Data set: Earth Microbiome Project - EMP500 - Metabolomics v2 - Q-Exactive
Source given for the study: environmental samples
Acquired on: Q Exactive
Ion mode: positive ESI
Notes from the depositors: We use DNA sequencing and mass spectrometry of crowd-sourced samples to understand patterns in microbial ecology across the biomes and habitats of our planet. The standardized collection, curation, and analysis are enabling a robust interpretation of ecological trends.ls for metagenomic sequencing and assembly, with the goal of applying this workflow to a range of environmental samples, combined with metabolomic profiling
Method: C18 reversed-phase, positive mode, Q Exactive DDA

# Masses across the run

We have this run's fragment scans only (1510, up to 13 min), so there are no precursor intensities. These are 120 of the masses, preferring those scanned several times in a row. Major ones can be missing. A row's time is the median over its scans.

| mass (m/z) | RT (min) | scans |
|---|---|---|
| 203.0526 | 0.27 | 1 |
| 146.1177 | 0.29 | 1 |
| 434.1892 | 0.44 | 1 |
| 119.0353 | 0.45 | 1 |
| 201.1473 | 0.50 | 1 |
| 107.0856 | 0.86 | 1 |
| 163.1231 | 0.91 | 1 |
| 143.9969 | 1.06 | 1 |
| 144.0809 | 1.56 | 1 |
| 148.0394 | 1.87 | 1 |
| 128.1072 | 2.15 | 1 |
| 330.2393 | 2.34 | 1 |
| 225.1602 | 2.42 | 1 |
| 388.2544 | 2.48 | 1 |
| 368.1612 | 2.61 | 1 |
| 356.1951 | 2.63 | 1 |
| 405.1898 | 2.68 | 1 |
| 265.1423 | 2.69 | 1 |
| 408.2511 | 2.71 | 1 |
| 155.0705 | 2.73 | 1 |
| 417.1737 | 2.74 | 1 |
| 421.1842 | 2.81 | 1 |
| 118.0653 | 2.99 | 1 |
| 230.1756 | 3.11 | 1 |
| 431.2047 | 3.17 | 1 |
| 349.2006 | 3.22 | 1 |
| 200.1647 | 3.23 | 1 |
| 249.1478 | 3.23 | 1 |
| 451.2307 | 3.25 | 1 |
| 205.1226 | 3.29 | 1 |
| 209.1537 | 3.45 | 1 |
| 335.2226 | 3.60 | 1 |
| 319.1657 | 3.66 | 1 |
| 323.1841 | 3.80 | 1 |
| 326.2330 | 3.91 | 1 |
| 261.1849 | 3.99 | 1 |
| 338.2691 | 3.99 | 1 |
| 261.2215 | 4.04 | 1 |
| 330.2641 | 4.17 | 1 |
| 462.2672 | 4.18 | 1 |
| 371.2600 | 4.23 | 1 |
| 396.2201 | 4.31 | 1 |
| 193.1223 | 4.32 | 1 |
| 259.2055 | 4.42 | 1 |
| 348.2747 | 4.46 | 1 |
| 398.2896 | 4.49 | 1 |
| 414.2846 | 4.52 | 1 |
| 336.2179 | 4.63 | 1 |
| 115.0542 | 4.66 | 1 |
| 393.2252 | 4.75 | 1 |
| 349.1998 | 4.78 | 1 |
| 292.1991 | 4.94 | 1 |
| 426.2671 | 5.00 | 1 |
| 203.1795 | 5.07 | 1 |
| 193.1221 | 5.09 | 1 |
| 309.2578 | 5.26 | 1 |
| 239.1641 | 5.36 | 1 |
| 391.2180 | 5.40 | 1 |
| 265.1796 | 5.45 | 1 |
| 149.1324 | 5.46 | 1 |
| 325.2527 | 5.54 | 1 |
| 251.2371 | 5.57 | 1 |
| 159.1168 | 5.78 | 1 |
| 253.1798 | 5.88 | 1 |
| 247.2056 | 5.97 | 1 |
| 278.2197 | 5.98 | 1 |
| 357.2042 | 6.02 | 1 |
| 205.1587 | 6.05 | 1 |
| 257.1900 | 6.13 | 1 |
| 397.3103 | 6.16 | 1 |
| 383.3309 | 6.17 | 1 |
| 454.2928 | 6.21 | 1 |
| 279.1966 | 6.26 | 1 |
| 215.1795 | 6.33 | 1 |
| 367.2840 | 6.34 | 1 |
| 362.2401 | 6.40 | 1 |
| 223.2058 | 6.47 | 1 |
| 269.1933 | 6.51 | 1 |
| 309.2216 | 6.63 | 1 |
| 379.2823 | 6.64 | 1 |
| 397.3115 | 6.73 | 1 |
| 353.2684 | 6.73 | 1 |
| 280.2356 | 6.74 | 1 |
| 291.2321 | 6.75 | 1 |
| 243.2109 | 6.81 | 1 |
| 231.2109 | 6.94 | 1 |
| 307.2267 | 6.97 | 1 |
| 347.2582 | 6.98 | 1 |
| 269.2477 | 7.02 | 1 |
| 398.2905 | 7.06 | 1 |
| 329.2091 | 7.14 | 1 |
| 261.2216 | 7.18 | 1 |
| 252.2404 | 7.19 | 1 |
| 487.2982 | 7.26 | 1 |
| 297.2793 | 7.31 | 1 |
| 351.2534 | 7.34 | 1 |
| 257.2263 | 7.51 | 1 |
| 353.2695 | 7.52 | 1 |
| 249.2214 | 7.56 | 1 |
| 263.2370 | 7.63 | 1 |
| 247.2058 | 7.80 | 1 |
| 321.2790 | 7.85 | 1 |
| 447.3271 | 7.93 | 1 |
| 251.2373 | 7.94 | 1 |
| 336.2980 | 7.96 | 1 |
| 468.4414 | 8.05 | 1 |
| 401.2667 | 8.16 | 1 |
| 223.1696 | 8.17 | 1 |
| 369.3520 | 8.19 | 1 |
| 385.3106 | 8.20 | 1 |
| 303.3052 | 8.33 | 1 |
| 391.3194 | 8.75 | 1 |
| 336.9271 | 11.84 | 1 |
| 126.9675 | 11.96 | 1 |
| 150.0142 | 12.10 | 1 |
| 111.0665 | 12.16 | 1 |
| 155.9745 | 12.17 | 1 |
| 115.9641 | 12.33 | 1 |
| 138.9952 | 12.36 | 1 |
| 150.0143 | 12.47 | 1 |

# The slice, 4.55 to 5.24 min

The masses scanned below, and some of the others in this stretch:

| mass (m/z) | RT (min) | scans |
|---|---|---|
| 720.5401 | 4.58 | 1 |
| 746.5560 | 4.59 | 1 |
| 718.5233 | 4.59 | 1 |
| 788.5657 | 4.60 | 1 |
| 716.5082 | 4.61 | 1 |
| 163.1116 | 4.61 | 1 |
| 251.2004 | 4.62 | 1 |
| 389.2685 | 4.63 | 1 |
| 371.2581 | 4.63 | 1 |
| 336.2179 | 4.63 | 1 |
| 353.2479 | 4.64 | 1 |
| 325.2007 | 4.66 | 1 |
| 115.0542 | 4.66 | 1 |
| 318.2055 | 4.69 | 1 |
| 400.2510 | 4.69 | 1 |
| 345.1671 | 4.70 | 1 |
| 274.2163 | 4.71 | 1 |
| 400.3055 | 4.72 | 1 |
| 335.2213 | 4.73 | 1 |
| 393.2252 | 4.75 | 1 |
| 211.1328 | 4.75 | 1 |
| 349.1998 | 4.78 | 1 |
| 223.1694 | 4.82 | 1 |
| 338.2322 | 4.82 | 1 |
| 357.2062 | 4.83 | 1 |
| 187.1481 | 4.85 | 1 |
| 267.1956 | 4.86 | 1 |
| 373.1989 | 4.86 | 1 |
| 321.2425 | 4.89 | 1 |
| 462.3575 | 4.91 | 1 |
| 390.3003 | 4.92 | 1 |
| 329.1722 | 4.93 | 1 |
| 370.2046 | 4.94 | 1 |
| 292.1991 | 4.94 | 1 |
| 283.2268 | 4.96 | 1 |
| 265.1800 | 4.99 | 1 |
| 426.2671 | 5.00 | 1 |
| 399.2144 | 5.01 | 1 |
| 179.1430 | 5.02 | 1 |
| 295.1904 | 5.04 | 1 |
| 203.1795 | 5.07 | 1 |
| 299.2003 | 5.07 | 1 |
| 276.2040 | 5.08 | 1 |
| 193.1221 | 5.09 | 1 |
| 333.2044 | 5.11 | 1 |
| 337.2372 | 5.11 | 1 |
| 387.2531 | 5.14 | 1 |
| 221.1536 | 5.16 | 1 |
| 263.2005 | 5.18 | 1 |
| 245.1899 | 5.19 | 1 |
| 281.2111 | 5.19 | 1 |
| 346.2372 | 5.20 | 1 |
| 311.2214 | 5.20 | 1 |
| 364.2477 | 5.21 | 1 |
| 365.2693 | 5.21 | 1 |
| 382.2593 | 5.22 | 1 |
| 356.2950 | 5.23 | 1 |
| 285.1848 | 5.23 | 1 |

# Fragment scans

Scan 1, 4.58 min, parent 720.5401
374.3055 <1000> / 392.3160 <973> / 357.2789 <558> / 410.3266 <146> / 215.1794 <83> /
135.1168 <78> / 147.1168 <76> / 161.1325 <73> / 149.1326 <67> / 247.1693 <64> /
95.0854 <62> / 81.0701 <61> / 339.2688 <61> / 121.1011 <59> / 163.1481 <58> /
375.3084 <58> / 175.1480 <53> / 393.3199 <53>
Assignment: Tentative composition C42H74NO8+. (p = 0.52).
Assigned peaks:
410.3266 C24H44NO4+
392.3160 C24H42NO3+
374.3055 C24H40NO2+
357.2789 C24H37O2+
339.2688 C24H35O+
247.1693 C16H23O2+
215.1794 C16H23+
175.1480 C13H19+
163.1481 C12H19+
161.1325 C12H17+
149.1326 C11H17+
95.0854 C7H11+
81.0701 C6H9+

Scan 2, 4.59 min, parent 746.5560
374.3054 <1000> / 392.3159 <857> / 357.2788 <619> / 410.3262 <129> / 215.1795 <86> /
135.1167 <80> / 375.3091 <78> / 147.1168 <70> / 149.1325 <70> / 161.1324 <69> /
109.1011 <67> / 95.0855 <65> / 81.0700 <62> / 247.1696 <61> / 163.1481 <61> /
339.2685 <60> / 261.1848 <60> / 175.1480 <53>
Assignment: Ranked ion formulas (unconfirmed): C44H76NO8+ 0.87. The first would be C44H75NO8 as [M+H]+. Assuming C44H76NO8+: assigned product ions: 410.3262 C24H44NO4+, 392.3159 C24H42NO3+, 374.3054 C24H40NO2+, 357.2788 C24H37O2+, 339.2685 C24H35O+, 261.1848 C17H25O2+, 247.1696 C16H23O2+, 215.1795 C16H23+, 175.1480 C13H19+, 163.1481 C12H19+, 161.1324 C12H17+, 149.1325 C11H17+, 109.1011 C8H13+, 95.0855 C7H11+, 81.0700 C6H9+. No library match.

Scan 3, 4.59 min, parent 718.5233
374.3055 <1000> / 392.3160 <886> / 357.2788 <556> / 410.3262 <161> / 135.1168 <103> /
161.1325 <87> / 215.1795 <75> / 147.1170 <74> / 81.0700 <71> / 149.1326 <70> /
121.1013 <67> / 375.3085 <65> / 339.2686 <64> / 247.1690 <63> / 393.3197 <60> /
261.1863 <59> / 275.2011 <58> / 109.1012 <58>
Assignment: By mass alone: 161.1325 C12H17+, 149.1326 C11H17+, 109.1012 C8H13+, 81.0700 C6H9+. Ranked ion formulas (unconfirmed): C42H72NO8+ 0.27. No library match.

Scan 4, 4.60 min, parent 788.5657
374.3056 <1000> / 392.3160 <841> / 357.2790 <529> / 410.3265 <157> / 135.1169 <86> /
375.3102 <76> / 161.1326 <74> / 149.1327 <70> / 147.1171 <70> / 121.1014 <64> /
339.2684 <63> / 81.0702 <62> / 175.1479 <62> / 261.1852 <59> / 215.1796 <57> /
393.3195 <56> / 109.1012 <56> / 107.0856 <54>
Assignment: By mass alone: 161.1326 C12H17+, 149.1327 C11H17+, 109.1012 C8H13+, 107.0856 C8H11+, 81.0702 C6H9+. No formula scored well. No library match.

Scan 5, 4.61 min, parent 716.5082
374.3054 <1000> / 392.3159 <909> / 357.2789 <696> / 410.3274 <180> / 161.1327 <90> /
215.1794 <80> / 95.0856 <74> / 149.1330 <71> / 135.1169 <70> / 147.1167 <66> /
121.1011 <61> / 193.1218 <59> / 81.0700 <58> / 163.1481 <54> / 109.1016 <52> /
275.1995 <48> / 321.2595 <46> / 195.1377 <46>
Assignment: By mass alone: 163.1481 C12H19+, 161.1327 C12H17+, 149.1330 C11H17+, 109.1016 C8H13+, 95.0856 C7H11+, 81.0700 C6H9+. Ranked ion formulas (unconfirmed): C42H70NO8+ 0.38. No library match.

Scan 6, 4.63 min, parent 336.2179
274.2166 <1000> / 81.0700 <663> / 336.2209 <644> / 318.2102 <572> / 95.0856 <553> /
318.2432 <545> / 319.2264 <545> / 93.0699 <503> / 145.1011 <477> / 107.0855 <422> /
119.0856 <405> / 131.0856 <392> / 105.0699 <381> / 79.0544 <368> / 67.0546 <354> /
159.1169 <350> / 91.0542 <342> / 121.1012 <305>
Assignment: Tentative composition C19H30NO4+. (p = 0.78).
Assigned peaks:
336.2209 C19H30NO4+ (precursor)
274.2166 C18H28NO+ (loss of CH2O3)
119.0856 C9H11+
107.0855 C8H11+
105.0699 C8H9+
95.0856 C7H11+
93.0699 C7H9+
91.0542 C7H7+
81.0700 C6H9+
79.0544 C6H7+
67.0546 C5H7+

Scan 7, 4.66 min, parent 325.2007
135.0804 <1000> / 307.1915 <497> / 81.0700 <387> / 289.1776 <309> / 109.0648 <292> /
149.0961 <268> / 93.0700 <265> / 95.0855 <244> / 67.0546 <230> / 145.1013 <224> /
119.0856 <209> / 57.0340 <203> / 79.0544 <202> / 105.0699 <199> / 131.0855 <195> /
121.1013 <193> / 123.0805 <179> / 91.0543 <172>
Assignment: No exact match. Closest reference: FA 18:2;O3 ([M+H-2H2O]+ 293.2111), shifted by +31.9898 (+O2). That gives C18H29O5+. Treat the relationship as a lead only.
Assigned peaks:
307.1915 C18H27O4+ (loss of H2O)
149.0961 C10H13O+
135.0804 C9H11O+
123.0805 C8H11O+
119.0856 C9H11+
109.0648 C7H9O+
105.0699 C8H9+
95.0855 C7H11+
93.0700 C7H9+
91.0543 C7H7+
81.0700 C6H9+
79.0544 C6H7+
67.0546 C5H7+

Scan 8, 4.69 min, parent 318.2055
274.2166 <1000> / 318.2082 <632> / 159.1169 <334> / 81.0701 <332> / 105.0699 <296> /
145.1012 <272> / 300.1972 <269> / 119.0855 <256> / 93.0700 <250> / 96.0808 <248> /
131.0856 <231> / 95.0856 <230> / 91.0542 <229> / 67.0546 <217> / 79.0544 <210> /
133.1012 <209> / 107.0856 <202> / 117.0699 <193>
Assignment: Tentative composition C19H28NO3+. (p = 0.82).
Assigned peaks:
318.2082 C19H28NO3+ (precursor)
300.1972 C19H26NO2+ (loss of H2O)
274.2166 C18H28NO+ (loss of CO2)
119.0855 C9H11+
117.0699 C9H9+
107.0856 C8H11+
105.0699 C8H9+
96.0808 C6H10N+
95.0856 C7H11+
93.0700 C7H9+
91.0542 C7H7+
81.0701 C6H9+
79.0544 C6H7+
67.0546 C5H7+

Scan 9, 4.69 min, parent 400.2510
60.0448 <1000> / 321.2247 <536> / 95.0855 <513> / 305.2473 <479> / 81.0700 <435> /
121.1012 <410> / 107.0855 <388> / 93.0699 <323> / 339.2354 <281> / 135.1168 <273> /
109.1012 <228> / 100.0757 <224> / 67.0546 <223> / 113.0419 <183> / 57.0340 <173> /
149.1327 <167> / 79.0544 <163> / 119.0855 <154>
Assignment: Ranked ion formulas (unconfirmed): C21H38NO4S+ 0.84. The first would be C21H37NO4S as [M+H]+. Assuming C21H38NO4S+: fragments: 339.2354 C20H35O2S+, 321.2247 C20H33OS+, 305.2473 C20H33O2+, 149.1327 C11H17+, 119.0855 C9H11+, 113.0419 C6H9S+, 109.1012 C8H13+, 107.0855 C8H11+, 100.0757 C5H10NO+, 95.0855 C7H11+, 93.0699 C7H9+, 81.0700 C6H9+, 79.0544 C6H7+, 67.0546 C5H7+, 60.0448 C2H6NO+, 57.0340 C3H5O+. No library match.

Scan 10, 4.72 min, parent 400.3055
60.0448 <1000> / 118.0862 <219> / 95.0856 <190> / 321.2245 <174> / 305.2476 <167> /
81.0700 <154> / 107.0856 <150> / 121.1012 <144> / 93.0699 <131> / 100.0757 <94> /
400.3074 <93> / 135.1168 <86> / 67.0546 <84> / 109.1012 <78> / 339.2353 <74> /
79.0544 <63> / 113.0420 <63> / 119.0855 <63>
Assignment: Tentative composition C22H42NO5+. Another ion of the same compound would help confirm this. (p = 0.63).
Assigned peaks:
400.3074 C22H42NO5+ (precursor)
305.2476 C20H33O2+
119.0855 C9H11+
118.0862 C5H12NO2+
109.1012 C8H13+
107.0856 C8H11+
100.0757 C5H10NO+
95.0856 C7H11+
93.0699 C7H9+
81.0700 C6H9+
79.0544 C6H7+
67.0546 C5H7+
60.0448 C2H6NO+

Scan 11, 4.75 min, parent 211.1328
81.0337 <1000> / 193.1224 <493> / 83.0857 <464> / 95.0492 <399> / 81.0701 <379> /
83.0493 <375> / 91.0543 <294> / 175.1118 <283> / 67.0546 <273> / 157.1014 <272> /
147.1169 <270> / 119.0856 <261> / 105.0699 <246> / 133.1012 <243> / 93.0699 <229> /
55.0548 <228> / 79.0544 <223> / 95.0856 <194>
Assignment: Level 3: related to the [M+H-H2O]+ ion of Dodecanedioic acid, O=C(O)CCCCCCCCCCC(=O)O, with -H2 (-2.0157 Da). Ion formula C12H19O3+. The scaffold is a hypothesis.
Assigned peaks:
157.1014 C12H13+ (loss of 3 H2O)
119.0856 C9H11+ (loss of C3H8O3)
105.0699 C8H9+
95.0856 C7H11+
95.0492 C6H7O+
93.0699 C7H9+
91.0543 C7H7+
83.0857 C6H11+
83.0493 C5H7O+
81.0701 C6H9+
81.0337 C5H5O+
79.0544 C6H7+
67.0546 C5H7+
55.0548 C4H7+

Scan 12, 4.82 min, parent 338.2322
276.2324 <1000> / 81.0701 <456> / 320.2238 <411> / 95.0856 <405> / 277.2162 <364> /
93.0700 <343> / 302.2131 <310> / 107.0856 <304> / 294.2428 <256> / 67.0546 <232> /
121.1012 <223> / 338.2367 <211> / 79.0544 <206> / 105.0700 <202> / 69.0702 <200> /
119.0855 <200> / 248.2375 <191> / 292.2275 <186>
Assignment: Composition C19H32NO4+; not identified further. (p = 0.99).
Assigned peaks:
338.2367 C19H32NO4+ (precursor)
294.2428 C18H32NO2+ (loss of CO2)
292.2275 C18H30NO2+ (loss of CH2O2)
277.2162 C18H29O2+ (loss of CH3NO2)
276.2324 C18H30NO+ (loss of CH2O3)
248.2375 C17H30N+ (loss of C2H2O4)
119.0855 C9H11+
107.0856 C8H11+
105.0700 C8H9+
95.0856 C7H11+
93.0700 C7H9+
81.0701 C6H9+
79.0544 C6H7+
69.0702 C5H9+
67.0546 C5H7+

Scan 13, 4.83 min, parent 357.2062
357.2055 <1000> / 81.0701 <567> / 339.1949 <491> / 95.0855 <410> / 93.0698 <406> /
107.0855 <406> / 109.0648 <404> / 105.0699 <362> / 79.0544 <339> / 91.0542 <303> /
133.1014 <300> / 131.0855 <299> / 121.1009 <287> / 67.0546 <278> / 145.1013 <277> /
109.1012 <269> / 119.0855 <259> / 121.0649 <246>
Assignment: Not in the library, but it fragments like Canrenoic acid (CC12CCC(=O)C=C1C=CC1C2CCC2(C)C1CCC2(O)CCC(=O)O) offset by -2.0157 = -H2. So [M+H]+ of C22H28O4. The link is tentative.
Assigned peaks:
357.2055 C22H29O4+ (precursor)
121.0649 C8H9O+
119.0855 C9H11+
109.0648 C7H9O+
107.0855 C8H11+
105.0699 C8H9+
95.0855 C7H11+
93.0698 C7H9+
91.0542 C7H7+
81.0701 C6H9+
79.0544 C6H7+
67.0546 C5H7+

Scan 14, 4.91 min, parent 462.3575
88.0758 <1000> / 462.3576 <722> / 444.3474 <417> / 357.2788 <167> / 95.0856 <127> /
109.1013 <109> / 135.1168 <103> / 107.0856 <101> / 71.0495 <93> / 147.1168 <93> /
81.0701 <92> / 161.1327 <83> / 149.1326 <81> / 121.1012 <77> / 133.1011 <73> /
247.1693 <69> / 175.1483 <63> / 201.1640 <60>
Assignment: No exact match. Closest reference: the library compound, CC(NC1CCC2(C)C(C1)CC(O)C1C2CCC2(C)C(C(C)CCC(=O)O)CCC12)C(=O)O ([M+H]+ 464.3370), shifted by -1.9793 (+CH2 -O). Likely C28H47NO4, observed as [M+H]+. The formula is firmer than the structure.
Assigned peaks:
462.3576 C28H48NO4+ (precursor)
444.3474 C28H46NO3+ (loss of H2O)
357.2788 C24H37O2+
247.1693 C16H23O2+
201.1640 C15H21+
175.1483 C13H19+
161.1327 C12H17+
149.1326 C11H17+
109.1013 C8H13+
107.0856 C8H11+
95.0856 C7H11+
88.0758 C4H10NO+
81.0701 C6H9+

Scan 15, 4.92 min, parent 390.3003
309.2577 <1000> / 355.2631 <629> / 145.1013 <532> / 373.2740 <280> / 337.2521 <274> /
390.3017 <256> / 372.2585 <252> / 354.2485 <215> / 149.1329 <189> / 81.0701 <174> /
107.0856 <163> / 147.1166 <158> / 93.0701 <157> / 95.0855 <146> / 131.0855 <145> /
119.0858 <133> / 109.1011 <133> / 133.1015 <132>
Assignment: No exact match. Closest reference: 12-Ketolithocholic acid, CC(CCC(=O)O)C1CCC2C3CCC4CC(O)CCC4(C)C3CC(=O)C12C ([M+NH4]+ 408.3108), shifted by -18.0106 (-H2O). That gives C24H40NO3+. The link is tentative.
Assigned peaks:
390.3017 C24H40NO3+ (precursor)
373.2740 C24H37O3+ (loss of NH3)
355.2631 C24H35O2+ (loss of H2O + NH3)
337.2521 C24H33O+ (loss of 2 H2O + NH3)
309.2577 C23H33+
149.1329 C11H17+
119.0858 C9H11+
109.1011 C8H13+
107.0856 C8H11+
95.0855 C7H11+
93.0701 C7H9+
81.0701 C6H9+

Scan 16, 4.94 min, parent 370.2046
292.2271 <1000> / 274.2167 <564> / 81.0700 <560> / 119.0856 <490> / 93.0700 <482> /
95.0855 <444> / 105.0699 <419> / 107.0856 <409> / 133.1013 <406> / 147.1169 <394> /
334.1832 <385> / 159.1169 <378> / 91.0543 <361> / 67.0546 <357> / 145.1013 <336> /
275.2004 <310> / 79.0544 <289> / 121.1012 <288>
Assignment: Tentative composition C19H32NO4S+. (p = 0.84).
Assigned peaks:
334.1832 C19H28NO2S+ (loss of 2 H2O)
292.2271 C18H30NO2+ (loss of CH2O2S)
275.2004 C18H27O2+ (loss of CH5NO2S)
274.2167 C18H28NO+ (loss of CH4O3S)
119.0856 C9H11+
107.0856 C8H11+
105.0699 C8H9+
95.0855 C7H11+
93.0700 C7H9+
91.0543 C7H7+
81.0700 C6H9+
79.0544 C6H7+
67.0546 C5H7+

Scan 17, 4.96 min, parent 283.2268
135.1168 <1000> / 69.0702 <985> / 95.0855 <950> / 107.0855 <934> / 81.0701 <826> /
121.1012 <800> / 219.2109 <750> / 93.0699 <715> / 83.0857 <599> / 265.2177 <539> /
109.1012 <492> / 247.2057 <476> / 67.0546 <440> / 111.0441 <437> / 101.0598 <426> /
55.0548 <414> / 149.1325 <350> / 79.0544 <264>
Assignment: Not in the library, but it fragments like FA 18:2;O offset by -14.0157 = -CH2. So [M+H]+ of C17H30O3. Treat the relationship as a lead only.
Assigned peaks:
247.2057 C17H27O+ (loss of 2 H2O)
149.1325 C11H17+
109.1012 C8H13+
107.0855 C8H11+
95.0855 C7H11+
93.0699 C7H9+
83.0857 C6H11+
81.0701 C6H9+
79.0544 C6H7+
69.0702 C5H9+
67.0546 C5H7+
55.0548 C4H7+

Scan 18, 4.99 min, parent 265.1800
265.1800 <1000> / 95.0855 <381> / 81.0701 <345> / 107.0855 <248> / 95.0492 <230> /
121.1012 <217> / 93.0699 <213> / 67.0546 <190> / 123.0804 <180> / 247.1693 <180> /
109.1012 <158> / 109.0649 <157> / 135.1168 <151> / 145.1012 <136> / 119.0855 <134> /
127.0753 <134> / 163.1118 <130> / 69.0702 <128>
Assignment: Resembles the [M+H-H2O]+ spectrum of FA 18:3;O2 (m/z 293.2111); the precursor differs by -C2H4. That gives C16H25O3+. The link is tentative.
Assigned peaks:
265.1800 C16H25O3+ (precursor)
247.1693 C16H23O2+ (loss of H2O)
163.1118 C11H15O+
123.0804 C8H11O+
119.0855 C9H11+
109.1012 C8H13+
109.0649 C7H9O+
107.0855 C8H11+
95.0855 C7H11+
95.0492 C6H7O+
93.0699 C7H9+
81.0701 C6H9+
69.0702 C5H9+
67.0546 C5H7+

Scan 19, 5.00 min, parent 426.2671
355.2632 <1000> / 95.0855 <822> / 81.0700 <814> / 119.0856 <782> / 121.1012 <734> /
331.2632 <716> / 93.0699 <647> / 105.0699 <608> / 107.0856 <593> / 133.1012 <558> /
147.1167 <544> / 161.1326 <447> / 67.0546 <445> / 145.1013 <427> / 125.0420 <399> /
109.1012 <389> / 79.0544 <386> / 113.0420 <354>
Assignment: Tentative composition C23H40NO4S+. (p = 0.53).
Assigned peaks:
331.2632 C22H35O2+ (loss of CH5NO2S)
161.1326 C12H17+
125.0420 C7H9S+
119.0856 C9H11+
113.0420 C6H9S+
109.1012 C8H13+
107.0856 C8H11+
105.0699 C8H9+
95.0855 C7H11+
93.0699 C7H9+
81.0700 C6H9+
79.0544 C6H7+
67.0546 C5H7+

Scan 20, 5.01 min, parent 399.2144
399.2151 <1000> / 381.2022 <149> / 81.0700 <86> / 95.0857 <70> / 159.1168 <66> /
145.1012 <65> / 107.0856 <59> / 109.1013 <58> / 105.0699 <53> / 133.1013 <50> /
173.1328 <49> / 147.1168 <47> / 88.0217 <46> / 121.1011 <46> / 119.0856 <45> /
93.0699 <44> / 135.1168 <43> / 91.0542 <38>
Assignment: C22H32NaO5+; most likely C22H32O5 as [M+Na]+. No structure assigned. (p = 0.91).
Assigned peaks:
399.2151 C22H32NaO5+ (precursor)
381.2022 C22H30NaO4+ (loss of H2O)
173.1328 C13H17+
119.0856 C9H11+
109.1013 C8H13+
107.0856 C8H11+
105.0699 C8H9+
95.0857 C7H11+
93.0699 C7H9+
91.0542 C7H7+
81.0700 C6H9+

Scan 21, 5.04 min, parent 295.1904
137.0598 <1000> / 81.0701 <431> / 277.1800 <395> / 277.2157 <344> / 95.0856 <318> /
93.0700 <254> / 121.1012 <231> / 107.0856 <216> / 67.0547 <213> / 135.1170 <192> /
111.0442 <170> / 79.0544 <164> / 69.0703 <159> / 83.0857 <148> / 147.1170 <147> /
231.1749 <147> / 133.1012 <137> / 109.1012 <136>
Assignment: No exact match. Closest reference: FA 18:2;O3 ([M+H-2H2O]+ 293.2111), shifted by +1.9793 (+O -CH2). Ion formula C17H27O4+. The link is tentative.
Assigned peaks:
277.1800 C17H25O3+ (loss of H2O)
231.1749 C16H23O+ (loss of CH2O2 + H2O)
137.0598 C8H9O2+
111.0442 C6H7O2+
109.1012 C8H13+
107.0856 C8H11+
95.0856 C7H11+
93.0700 C7H9+
83.0857 C6H11+
81.0701 C6H9+
79.0544 C6H7+
69.0703 C5H9+
67.0547 C5H7+

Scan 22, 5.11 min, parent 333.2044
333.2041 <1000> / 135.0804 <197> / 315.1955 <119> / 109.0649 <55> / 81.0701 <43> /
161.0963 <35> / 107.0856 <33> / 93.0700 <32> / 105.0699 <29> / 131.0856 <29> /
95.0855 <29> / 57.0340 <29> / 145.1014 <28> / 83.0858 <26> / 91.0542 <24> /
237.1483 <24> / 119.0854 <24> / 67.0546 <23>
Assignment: Composition C18H30NaO4+; not identified further. Another ion of the same compound would help confirm this. (p = 0.96).
Assigned peaks:
333.2041 C18H30NaO4+ (precursor)
237.1483 C14H21O3+ (loss of C4H9NaO)
161.0963 C11H13O+
135.0804 C9H11O+
119.0854 C9H11+
109.0649 C7H9O+
107.0856 C8H11+
105.0699 C8H9+
95.0855 C7H11+
93.0700 C7H9+
91.0542 C7H7+
83.0858 C6H11+
81.0701 C6H9+
67.0546 C5H7+
57.0340 C3H5O+

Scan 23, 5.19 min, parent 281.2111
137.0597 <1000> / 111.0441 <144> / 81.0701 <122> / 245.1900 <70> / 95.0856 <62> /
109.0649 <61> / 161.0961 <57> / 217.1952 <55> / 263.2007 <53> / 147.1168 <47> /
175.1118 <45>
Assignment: Composition C17H29O3+; not identified further. (p = 0.99).
Assigned peaks:
263.2007 C17H27O2+ (loss of H2O)
245.1900 C17H25O+ (loss of 2 H2O)
217.1952 C16H25+ (loss of CH2O2 + H2O)
137.0597 C8H9O2+
111.0441 C6H7O2+
109.0649 C7H9O+
95.0856 C7H11+
81.0701 C6H9+

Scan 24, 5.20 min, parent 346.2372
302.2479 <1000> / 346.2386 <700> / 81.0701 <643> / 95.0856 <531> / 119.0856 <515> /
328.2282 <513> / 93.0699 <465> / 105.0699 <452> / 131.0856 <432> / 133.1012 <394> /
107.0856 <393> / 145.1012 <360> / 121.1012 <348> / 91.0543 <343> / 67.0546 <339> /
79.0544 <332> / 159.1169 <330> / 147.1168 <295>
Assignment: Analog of Androisoxazole (CC12Cc3conc3CC1CCC1C2CCC2(C)C1CCC2(C)O); mass difference +15.9949, +O. Formula C21H31NO3, [M+H]+. The link is tentative.
Assigned peaks:
346.2386 C21H32NO3+ (precursor)
328.2282 C21H30NO2+ (loss of H2O)
302.2479 C20H32NO+ (loss of CO2)
119.0856 C9H11+
107.0856 C8H11+
105.0699 C8H9+
95.0856 C7H11+
93.0699 C7H9+
91.0543 C7H7+
81.0701 C6H9+
79.0544 C6H7+
67.0546 C5H7+

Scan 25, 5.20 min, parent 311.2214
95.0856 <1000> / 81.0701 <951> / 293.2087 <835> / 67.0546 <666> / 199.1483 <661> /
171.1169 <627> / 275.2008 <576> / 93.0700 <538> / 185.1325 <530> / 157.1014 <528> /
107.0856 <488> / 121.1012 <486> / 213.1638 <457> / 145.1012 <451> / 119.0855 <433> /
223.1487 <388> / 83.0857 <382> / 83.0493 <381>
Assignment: Composition C18H31O4+; not identified further. (p = 0.99).
Assigned peaks:
275.2008 C18H27O2+ (loss of 2 H2O)
223.1487 C17H19+
213.1638 C16H21+
199.1483 C15H19+
171.1169 C13H15+
157.1014 C12H13+
119.0855 C9H11+
107.0856 C8H11+
95.0856 C7H11+
93.0700 C7H9+
83.0857 C6H11+
83.0493 C5H7O+
81.0701 C6H9+
67.0546 C5H7+

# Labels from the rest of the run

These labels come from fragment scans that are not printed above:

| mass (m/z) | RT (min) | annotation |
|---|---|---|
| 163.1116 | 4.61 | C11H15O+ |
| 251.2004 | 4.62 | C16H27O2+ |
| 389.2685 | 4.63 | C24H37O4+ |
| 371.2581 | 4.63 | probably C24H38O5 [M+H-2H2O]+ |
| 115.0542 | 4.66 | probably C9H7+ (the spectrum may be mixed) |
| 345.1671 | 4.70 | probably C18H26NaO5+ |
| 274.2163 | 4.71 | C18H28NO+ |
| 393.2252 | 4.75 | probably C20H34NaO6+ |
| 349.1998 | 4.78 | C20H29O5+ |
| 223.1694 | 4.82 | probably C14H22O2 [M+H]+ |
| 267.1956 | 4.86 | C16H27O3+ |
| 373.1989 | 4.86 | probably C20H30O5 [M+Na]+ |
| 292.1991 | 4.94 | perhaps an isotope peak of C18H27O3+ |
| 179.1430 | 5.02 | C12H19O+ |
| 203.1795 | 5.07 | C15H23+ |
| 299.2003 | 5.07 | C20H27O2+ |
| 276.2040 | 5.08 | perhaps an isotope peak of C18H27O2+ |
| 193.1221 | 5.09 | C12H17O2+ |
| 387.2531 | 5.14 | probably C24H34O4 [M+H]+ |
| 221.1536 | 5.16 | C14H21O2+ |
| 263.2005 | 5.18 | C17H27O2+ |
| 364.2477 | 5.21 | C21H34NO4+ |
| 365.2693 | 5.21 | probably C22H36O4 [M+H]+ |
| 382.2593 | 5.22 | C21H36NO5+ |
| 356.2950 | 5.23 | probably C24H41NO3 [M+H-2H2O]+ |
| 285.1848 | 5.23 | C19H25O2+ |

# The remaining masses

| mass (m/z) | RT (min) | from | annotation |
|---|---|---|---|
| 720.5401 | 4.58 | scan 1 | tentatively C42H74NO8+ |
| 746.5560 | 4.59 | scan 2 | no label |
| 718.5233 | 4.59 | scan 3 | no label |
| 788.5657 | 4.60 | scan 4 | no label |
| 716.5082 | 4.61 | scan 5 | no label |
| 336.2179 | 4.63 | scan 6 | tentatively C19H30NO4+ |
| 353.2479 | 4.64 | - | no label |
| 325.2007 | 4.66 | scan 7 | C18H29O5+ |
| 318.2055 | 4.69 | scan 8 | tentatively C19H28NO3+ |
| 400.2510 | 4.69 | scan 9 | no label |
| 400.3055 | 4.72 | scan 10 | tentatively C22H42NO5+ |
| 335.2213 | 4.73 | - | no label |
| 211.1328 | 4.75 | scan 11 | C12H19O3+ |
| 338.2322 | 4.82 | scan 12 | C19H32NO4+ |
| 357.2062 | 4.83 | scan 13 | probably C22H28O4 [M+H]+ |
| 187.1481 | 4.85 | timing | probably [M+H-2H2O]+ of the molecule that gives 223.1694 (C14H22O2) |
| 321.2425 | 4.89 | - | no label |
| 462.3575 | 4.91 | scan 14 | probably C28H47NO4 [M+H]+ |
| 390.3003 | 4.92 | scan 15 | C24H40NO3+ |
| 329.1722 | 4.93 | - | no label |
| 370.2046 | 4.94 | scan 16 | tentatively C19H32NO4S+ |
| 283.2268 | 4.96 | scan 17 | probably C17H30O3 [M+H]+ |
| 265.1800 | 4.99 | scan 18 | C16H25O3+ |
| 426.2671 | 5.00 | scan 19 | tentatively C23H40NO4S+ |
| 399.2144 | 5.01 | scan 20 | probably C22H32O5 [M+Na]+ |
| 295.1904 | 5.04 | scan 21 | C17H27O4+ |
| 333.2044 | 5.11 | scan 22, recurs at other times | probably C18H30NaO4+ (perhaps background, or a peak's tail) |
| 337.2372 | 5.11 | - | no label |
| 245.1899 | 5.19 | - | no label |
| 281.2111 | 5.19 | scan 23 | C17H29O3+ |
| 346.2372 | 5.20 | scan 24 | probably C21H31NO3 [M+H]+ |
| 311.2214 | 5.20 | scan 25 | C18H31O4+ |

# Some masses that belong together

- At 4.82 min, 2 masses probably come from one molecule, C14H22O2: 223.1694 [M+H]+ and 187.1481 [M+H-2H2O]+.